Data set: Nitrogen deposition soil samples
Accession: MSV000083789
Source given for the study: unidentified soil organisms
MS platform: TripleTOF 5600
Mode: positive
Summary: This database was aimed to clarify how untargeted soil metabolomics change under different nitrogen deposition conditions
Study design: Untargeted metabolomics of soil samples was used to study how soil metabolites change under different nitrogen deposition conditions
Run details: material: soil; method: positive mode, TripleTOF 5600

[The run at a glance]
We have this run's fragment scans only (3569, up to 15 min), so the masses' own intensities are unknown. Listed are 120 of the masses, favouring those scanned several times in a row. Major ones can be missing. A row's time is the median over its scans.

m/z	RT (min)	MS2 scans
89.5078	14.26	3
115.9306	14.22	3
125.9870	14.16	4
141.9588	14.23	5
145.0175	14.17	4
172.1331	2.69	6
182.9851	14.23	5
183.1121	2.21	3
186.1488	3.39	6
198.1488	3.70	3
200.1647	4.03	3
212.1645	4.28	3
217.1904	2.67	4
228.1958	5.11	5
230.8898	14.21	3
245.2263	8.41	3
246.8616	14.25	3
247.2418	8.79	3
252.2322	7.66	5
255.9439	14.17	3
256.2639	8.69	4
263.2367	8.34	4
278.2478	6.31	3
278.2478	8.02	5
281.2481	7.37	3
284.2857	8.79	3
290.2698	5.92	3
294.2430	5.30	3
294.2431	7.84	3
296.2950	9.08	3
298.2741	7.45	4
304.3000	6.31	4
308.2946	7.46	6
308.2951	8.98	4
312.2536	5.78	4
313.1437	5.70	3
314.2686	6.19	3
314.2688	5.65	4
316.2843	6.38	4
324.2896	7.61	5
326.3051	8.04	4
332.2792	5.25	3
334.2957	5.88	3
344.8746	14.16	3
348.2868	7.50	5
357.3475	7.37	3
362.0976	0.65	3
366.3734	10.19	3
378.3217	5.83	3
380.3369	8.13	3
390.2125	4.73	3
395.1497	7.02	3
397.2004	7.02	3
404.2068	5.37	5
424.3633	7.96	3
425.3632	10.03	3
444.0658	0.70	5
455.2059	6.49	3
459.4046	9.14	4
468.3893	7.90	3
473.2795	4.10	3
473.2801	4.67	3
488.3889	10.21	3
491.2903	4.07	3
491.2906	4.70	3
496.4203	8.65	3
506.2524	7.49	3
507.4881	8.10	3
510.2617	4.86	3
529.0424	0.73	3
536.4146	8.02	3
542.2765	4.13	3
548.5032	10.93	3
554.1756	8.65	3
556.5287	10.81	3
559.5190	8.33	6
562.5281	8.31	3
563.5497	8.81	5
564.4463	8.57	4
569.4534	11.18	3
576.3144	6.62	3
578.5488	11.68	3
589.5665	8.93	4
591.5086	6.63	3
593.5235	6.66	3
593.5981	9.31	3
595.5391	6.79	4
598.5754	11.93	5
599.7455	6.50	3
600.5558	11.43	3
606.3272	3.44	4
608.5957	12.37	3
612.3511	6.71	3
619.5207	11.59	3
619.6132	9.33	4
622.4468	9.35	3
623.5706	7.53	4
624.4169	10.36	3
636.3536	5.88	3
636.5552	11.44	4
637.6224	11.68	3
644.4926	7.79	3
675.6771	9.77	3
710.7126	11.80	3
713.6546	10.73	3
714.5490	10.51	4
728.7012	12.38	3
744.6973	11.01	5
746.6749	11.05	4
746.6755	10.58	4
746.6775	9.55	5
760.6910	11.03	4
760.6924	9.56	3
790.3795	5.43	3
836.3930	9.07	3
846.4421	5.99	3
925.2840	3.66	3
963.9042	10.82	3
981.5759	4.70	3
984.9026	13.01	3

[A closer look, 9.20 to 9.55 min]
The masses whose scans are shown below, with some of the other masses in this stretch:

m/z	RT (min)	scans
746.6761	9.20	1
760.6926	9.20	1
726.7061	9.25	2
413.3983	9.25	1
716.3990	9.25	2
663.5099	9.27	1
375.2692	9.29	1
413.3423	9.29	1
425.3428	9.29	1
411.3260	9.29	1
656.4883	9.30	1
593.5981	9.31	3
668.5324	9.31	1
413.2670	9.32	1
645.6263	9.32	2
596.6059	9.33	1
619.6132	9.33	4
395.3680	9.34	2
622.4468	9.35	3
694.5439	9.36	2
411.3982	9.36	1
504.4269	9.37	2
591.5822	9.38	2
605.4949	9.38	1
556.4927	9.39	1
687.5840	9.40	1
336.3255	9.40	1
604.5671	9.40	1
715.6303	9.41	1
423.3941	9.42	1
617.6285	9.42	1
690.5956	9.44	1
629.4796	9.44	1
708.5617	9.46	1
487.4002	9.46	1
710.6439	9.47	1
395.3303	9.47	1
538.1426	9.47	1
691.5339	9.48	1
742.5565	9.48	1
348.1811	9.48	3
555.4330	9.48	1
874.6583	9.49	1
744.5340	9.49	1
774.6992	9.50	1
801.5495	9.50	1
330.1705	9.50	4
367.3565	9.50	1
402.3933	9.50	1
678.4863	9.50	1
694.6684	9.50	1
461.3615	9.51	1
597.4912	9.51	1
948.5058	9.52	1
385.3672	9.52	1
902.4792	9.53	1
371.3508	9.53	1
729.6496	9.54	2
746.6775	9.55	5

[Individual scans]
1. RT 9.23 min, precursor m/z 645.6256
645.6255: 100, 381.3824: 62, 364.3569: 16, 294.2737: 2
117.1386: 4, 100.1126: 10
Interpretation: Likely N-[6-[[(Z)-octadec-9-enoyl]amino]hexyl]octadec-9-enamide, CCCCCCCCC=CCCCCCCCC(=O)NCCCCCCNC(=O)CCCCCCCC=CCCCCCCCC or a close isomer (C42H80N2O2, [M+H]+).
Fragment ions: 645.6255 C42H81N2O2+ (precursor); 381.3824 C24H49N2O+; 364.3569 C24H46NO+; 117.1386 C6H17N2+; 100.1126 C6H14N+

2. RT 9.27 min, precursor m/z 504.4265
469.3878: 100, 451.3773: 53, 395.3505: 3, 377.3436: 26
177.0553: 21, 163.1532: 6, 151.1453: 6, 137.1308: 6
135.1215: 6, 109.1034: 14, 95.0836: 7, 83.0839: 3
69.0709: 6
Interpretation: Mass differences fit H2O + NH3 to 469.3878. Tentative formulas, best first: C28H58NO6+ 0.76. If C28H58NO6+: fragment formulas: 469.3878 C28H53O5+, 451.3773 C28H51O4+, 377.3436 C25H45O2+, 137.1308 C10H17+, 69.0709 C5H9+. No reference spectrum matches.

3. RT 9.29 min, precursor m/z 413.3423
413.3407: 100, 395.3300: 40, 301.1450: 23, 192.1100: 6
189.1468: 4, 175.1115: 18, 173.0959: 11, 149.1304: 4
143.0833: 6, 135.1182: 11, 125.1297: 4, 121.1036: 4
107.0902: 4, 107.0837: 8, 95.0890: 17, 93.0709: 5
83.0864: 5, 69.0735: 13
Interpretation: Ion C28H45O2+, likely [M+H]+ of C28H44O2; structure open.
Fragment ions: 413.3407 C28H45O2+ (precursor); 395.3300 C28H43O+ (H2O lost); 175.1115 C12H15O+; 173.0959 C12H13O+; 135.1182 C10H15+; 107.0837 C8H11+; 93.0709 C7H9+; 83.0864 C6H11+
Ranked candidates for C28H44O2 [M+H]+: 1alpha-hydroxyvitamin D2, C=C1C(=CC=C2CCCC3(C)C2CCC3C(C)C=CC(C)C(C)C)CC(O)CC1O 0.38; zymosterol intermediate 1b, CC(C)=CCCC(C)C1CCC2C3=C(CCC21C)C1(C)CCC(O)C(C=O)C1CC3 0.13; 25-hydroxyvitamin D2, C=C1CCC(O)CC1=CC=C1CCCC2(C)C1CCC2C(C)C=CC(C)C(C)(C)O 0.10; not listed 0.39

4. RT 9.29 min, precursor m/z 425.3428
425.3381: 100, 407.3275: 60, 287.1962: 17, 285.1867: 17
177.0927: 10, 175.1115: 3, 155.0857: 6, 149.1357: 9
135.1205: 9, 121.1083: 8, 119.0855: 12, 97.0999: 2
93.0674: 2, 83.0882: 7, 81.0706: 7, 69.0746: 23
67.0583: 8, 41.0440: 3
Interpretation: Tentative composition C29H45O2+.
Fragment ions: 425.3381 C29H45O2+ (precursor); 407.3275 C29H43O+ (H2O lost); 285.1867 C19H25O2+; 175.1115 C12H15O+; 155.0857 C12H11+; 119.0855 C9H11+; 97.0999 C7H13+; 81.0706 C6H9+
Ranked candidates for C29H44O2 [M+H]+: C=C1C(O)CC(=CC=C2CCCC3(C)C2CCC3C(C)CCC=C2CCCC2)CC1O 0.09; CC(C)=CCCC(C)C1CCC2C3CC=C4C5(CC5)C(=O)C(O)CC4(C)C3CCC12C 0.03; not listed 0.88

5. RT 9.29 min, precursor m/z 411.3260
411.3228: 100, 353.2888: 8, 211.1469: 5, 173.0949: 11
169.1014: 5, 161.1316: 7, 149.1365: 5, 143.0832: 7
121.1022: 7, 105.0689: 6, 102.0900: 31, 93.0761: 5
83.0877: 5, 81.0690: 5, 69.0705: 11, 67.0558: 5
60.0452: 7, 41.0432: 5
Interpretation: Tentative composition C28H43O2+. The call may need more than this one scan.

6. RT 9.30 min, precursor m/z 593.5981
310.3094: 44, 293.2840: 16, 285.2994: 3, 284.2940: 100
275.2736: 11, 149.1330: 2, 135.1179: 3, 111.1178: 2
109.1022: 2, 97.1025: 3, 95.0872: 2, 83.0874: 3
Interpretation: Tentative composition C38H77N2O2+.
Fragment ions: 310.3094 C20H40NO+; 293.2840 C20H37O+; 284.2940 C18H38NO+; 275.2736 C20H35+

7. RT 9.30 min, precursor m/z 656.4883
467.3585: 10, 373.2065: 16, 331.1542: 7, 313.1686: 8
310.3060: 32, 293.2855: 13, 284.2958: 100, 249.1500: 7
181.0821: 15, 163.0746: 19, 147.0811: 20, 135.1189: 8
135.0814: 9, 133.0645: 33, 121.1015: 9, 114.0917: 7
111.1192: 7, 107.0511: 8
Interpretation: Fragments with one fitting formula: 121.1015 C9H13+. No confident formula. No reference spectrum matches.

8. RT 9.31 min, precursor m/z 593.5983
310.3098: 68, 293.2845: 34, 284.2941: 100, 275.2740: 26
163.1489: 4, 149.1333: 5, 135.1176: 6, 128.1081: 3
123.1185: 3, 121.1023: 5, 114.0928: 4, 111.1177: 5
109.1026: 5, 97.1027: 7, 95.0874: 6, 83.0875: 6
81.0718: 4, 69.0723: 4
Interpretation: Tentative composition C38H77N2O2+.
Fragment ions: 310.3098 C20H40NO+; 293.2845 C20H37O+; 284.2941 C18H38NO+; 275.2740 C20H35+; 149.1333 C11H17+; 135.1176 C10H15+; 121.1023 C9H13+; 114.0928 C6H12NO+; 111.1177 C8H15+; 109.1026 C8H13+; 97.1027 C7H13+

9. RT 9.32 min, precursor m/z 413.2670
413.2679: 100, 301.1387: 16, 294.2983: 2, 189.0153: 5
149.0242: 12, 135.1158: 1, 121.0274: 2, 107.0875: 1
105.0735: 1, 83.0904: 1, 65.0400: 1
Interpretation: Tentatively Bis(2-ethylhexyl) terephthalate, CCCCC(CC)COC(=O)c1ccc(C(=O)OCC(CC)CCCC)cc1 (C24H38O4, [M+Na]+). Class: Benzene and substituted derivatives.
Fragment ions: 413.2679 C24H38NaO4+ (precursor); 301.1387 C16H22NaO4+; 189.0153 C8H6NaO4+; 149.0242 C8H5O3+; 65.0400 C5H5+
Ranked candidates for C24H38O4 [M+Na]+: Bis(2-ethylhexyl) terephthalate, CCCCC(CC)COC(=O)c1ccc(C(=O)OCC(CC)CCCC)cc1 0.57; Dioctyl Phthalate, CCCCCCCCOC(=O)c1ccccc1C(=O)OCCCCCCCC 0.08; bis(2-ethylhexyl) benzene-1,3-dicarboxylate, CCCCC(CC)COC(=O)c1cccc(C(=O)OCC(CC)CCCC)c1 0.05; Diisooctyl phthalate, CC(C)CCCCCOC(=O)c1ccccc1C(=O)OCCCCCC(C)C 0.04; not listed 0.26

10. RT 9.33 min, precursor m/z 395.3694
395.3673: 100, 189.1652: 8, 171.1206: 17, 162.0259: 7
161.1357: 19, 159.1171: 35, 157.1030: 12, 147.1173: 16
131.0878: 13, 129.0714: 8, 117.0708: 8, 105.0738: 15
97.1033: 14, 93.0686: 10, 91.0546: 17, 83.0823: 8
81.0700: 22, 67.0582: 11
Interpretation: Composition C29H47+; not identified further. This scan alone may not settle the call.

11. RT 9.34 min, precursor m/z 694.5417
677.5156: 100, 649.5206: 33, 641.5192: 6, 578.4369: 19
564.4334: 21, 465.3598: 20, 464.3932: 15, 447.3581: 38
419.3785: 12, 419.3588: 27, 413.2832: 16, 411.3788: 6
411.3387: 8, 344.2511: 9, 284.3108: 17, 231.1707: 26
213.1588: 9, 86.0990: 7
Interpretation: Mass differences fit NH3 to 677.5156, CH3NO to 649.5206. No confident formula. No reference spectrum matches.

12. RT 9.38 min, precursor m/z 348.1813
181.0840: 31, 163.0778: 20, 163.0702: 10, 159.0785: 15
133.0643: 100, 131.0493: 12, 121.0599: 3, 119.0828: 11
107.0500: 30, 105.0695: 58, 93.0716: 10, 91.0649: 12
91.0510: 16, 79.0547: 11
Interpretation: Ion C19H26NO5+, likely [M+NH4]+ of C19H22O5; structure open.
Fragment ions: 181.0840 C10H13O3+; 133.0643 C9H9O+; 131.0493 C9H7O+; 107.0500 C7H7O+; 105.0695 C8H9+; 79.0547 C6H7+
Ranked candidates for C19H22O5 [M+NH4]+: OCC(O)COc1ccc(Cc2ccc(OCC3CO3)cc2)cc1 0.13; OCC(O)COc1ccccc1Cc1ccccc1OCC1CO1 0.06; OCC(O)COc1ccccc1Cc1ccc(OCC2CO2)cc1 0.05; not listed 0.76

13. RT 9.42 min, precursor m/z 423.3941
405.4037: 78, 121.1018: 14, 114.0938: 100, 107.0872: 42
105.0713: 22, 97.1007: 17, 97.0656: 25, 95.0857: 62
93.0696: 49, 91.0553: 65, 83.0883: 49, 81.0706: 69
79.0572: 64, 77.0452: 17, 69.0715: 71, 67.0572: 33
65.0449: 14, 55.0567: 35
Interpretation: Fragments with one fitting formula: 121.1018 C9H13+, 97.1007 C7H13+, 95.0857 C7H11+, 81.0706 C6H9+. No confident formula. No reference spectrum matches.

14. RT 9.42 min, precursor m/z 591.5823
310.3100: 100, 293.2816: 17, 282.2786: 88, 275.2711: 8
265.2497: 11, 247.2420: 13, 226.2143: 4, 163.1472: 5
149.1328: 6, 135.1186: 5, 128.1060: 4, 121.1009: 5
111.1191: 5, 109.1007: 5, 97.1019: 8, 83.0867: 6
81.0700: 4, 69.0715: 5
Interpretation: Tentative composition C38H75N2O2+.
Fragment ions: 310.3100 C20H40NO+; 293.2816 C20H37O+; 282.2786 C18H36NO+; 265.2497 C18H33O+; 247.2420 C18H31+; 163.1472 C12H19+; 149.1328 C11H17+; 128.1060 C7H14NO+; 121.1009 C9H13+; 109.1007 C8H13+; 97.1019 C7H13+; 83.0867 C6H11+

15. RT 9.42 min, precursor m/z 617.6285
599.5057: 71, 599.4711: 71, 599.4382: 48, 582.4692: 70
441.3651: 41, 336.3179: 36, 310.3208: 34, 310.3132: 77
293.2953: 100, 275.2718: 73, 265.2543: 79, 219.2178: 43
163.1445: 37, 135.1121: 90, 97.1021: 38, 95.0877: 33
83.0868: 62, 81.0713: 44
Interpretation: Fragments with one fitting formula: 97.1021 C7H13+, 83.0868 C6H11+, 81.0713 C6H9+. No confident formula. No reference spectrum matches.

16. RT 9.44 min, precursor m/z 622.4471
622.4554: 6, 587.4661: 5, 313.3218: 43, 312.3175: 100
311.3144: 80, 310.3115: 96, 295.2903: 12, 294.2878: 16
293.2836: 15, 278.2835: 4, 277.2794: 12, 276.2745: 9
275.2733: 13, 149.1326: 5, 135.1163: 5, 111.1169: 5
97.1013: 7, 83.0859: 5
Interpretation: Fragments with one fitting formula: 149.1326 C11H17+, 111.1169 C8H15+, 97.1013 C7H13+, 83.0859 C6H11+. No confident formula. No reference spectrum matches.

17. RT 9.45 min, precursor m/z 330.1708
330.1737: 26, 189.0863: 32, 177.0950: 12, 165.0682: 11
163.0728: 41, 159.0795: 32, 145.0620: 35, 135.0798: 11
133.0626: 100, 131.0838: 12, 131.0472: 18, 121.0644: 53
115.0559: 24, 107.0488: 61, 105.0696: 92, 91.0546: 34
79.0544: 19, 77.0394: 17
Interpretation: Composition C19H24NO4+; not identified further. Class: Benzene and substituted derivatives.
Fragment ions: 165.0682 C13H9+; 159.0795 C11H11O+; 135.0798 C9H11O+; 131.0838 C10H11+; 121.0644 C8H9O+; 107.0488 C7H7O+; 105.0696 C8H9+; 91.0546 C7H7+; 79.0544 C6H7+; 77.0394 C6H5+

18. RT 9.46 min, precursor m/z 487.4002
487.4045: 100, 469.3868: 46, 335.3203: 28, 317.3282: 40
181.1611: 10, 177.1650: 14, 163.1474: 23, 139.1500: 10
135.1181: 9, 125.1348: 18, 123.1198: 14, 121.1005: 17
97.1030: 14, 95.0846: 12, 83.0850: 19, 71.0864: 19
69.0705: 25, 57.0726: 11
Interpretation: Mass differences fit H2O to 469.3868. Fragments with one fitting formula: 135.1181 C10H15+, 83.0850 C6H11+, 71.0864 C5H11+, 69.0705 C5H9+. Tentative formulas, best first: C29H51N4O2+ 0.13. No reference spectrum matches.

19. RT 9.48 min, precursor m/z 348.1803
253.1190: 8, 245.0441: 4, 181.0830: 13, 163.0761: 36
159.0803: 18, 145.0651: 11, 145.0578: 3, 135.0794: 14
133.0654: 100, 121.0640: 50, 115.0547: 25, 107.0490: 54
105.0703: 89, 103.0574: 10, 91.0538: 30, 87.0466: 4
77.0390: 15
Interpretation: Ion C19H26NO5+, likely [M+NH4]+ of C19H22O5; structure open.
Fragment ions: 163.0761 C10H11O2+; 159.0803 C11H11O+; 145.0651 C10H9O+; 135.0794 C9H11O+; 133.0654 C9H9O+; 121.0640 C8H9O+; 115.0547 C9H7+; 107.0490 C7H7O+; 105.0703 C8H9+; 91.0538 C7H7+; 77.0390 C6H5+
Ranked candidates for C19H22O5 [M+NH4]+: OCC(O)COc1ccc(Cc2ccc(OCC3CO3)cc2)cc1 0.10; not listed 0.90

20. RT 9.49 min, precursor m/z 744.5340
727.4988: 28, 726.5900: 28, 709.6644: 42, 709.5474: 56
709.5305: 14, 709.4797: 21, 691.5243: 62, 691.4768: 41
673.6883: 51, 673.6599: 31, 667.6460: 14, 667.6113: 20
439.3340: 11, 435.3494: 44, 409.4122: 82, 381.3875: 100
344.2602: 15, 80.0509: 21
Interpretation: Fragments with one fitting formula: 80.0509 C5H6N+. No confident formula. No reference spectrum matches.

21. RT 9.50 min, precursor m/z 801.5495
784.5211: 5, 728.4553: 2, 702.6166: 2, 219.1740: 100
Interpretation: Tentatively Irganox 3114, CC(C)(C)c1cc(Cn2c(=O)n(Cc3cc(C(C)(C)C)c(O)c(C(C)(C)C)c3)c(=O)n(Cc3cc(C(C)(C)C)c(O)c(C(C)(C)C)c3)c2=O)cc(C(C)(C)C)c1O (C48H69N3O6, [M+NH4]+). Class: Benzene and substituted derivatives.
Fragment ions: 784.5211 C48H70N3O6+ (NH3 lost); 219.1740 C15H23O+
Ranked candidates for C48H69N3O6 [M+NH4]+: Irganox 3114, CC(C)(C)c1cc(Cn2c(=O)n(Cc3cc(C(C)(C)C)c(O)c(C(C)(C)C)c3)c(=O)n(Cc3cc(C(C)(C)C)c(O)c(C(C)(C)C)c3)c2=O)cc(C(C)(C)C)c1O 0.64; not listed 0.36

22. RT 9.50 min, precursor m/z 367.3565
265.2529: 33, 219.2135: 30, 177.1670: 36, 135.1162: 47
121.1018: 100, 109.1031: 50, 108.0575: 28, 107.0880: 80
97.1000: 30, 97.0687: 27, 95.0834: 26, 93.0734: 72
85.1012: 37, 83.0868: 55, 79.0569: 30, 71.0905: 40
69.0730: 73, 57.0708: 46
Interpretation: Composition C24H47O2+; not identified further. Another ion of the same compound would help confirm this. Some main peaks are unassigned, so the spectrum may be mixed.

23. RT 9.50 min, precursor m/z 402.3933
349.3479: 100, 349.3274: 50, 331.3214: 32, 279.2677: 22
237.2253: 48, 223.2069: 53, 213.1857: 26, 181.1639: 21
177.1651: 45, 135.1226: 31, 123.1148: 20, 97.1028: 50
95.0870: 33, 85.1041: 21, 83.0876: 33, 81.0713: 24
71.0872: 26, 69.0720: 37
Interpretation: Tentative composition C24H52NO3+. Another ion of the same compound would help confirm this. Some main peaks are unassigned, so the spectrum may be mixed.

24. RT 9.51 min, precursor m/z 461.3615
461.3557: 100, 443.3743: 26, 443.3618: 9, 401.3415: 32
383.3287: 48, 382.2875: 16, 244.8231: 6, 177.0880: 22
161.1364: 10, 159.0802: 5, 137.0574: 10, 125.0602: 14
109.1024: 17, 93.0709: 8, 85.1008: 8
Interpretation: Mass differences fit C2H4O2 to 401.3415. Fragments with one fitting formula: 109.1024 C8H13+, 93.0709 C7H9+, 85.1008 C6H13+. No confident formula. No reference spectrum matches.

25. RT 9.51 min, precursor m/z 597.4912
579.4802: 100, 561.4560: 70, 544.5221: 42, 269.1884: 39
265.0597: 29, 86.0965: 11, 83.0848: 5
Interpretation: Mass differences fit H2O to 579.4802. Fragments with one fitting formula: 86.0965 C5H12N+, 83.0848 C6H11+. No confident formula. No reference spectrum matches.

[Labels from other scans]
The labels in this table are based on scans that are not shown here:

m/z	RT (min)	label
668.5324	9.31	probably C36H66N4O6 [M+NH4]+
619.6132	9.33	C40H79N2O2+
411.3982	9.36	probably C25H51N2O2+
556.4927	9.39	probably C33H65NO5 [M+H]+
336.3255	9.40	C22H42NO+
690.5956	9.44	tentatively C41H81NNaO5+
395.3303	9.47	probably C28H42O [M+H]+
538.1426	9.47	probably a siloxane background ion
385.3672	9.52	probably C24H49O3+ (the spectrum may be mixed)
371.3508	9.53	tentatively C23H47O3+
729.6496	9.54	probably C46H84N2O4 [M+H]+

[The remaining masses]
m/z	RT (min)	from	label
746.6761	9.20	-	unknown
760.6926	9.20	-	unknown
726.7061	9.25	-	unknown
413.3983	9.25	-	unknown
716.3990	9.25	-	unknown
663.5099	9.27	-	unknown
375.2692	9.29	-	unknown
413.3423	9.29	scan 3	probably C28H44O2 [M+H]+
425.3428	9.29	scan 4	tentatively C29H45O2+
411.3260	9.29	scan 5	tentatively C28H43O2+
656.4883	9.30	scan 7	unknown
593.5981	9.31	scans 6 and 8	tentatively C38H77N2O2+
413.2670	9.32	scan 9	tentatively Bis(2-ethylhexyl) terephthalate, C24H38O4 [M+Na]+, usually a lab contaminant
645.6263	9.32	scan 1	likely N-[6-[[(Z)-octadec-9-enoyl]amino]hexyl]octadec-9-enamide or an isomer, C42H80N2O2 [M+H]+, usually a lab contaminant
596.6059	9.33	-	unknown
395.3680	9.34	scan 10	probably C29H47+
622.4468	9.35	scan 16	unknown
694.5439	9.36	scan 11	unknown
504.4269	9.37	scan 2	unknown
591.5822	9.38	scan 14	tentatively C38H75N2O2+
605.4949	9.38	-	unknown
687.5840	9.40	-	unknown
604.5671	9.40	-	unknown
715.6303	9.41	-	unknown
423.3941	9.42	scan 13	unknown
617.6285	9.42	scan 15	unknown
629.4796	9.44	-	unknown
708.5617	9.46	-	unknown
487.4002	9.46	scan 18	unknown
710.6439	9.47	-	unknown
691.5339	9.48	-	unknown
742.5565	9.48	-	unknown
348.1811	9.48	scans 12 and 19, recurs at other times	probably C19H22O5 [M+NH4]+ (perhaps background, or a peak's tail)
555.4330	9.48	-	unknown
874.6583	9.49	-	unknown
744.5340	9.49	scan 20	unknown
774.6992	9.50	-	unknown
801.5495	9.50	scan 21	tentatively Irganox 3114, C48H69N3O6 [M+NH4]+, usually a lab contaminant
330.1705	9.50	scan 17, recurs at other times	C19H24NO4+ (perhaps background, or a peak's tail)
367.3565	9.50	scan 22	probably C24H47O2+ (the spectrum may be mixed)
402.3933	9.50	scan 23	tentatively C24H52NO3+ (the spectrum may be mixed)
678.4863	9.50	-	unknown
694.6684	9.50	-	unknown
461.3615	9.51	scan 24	unknown
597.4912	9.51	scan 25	unknown
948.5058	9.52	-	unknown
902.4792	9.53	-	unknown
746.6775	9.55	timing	probably [M+NH4]+ of the molecule that gives 729.6496 (C46H84N2O4)

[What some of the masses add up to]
- At 9.54 min, 2 masses probably come from one molecule, C46H84N2O4: 729.6496 [M+H]+ and 746.6775 [M+NH4]+.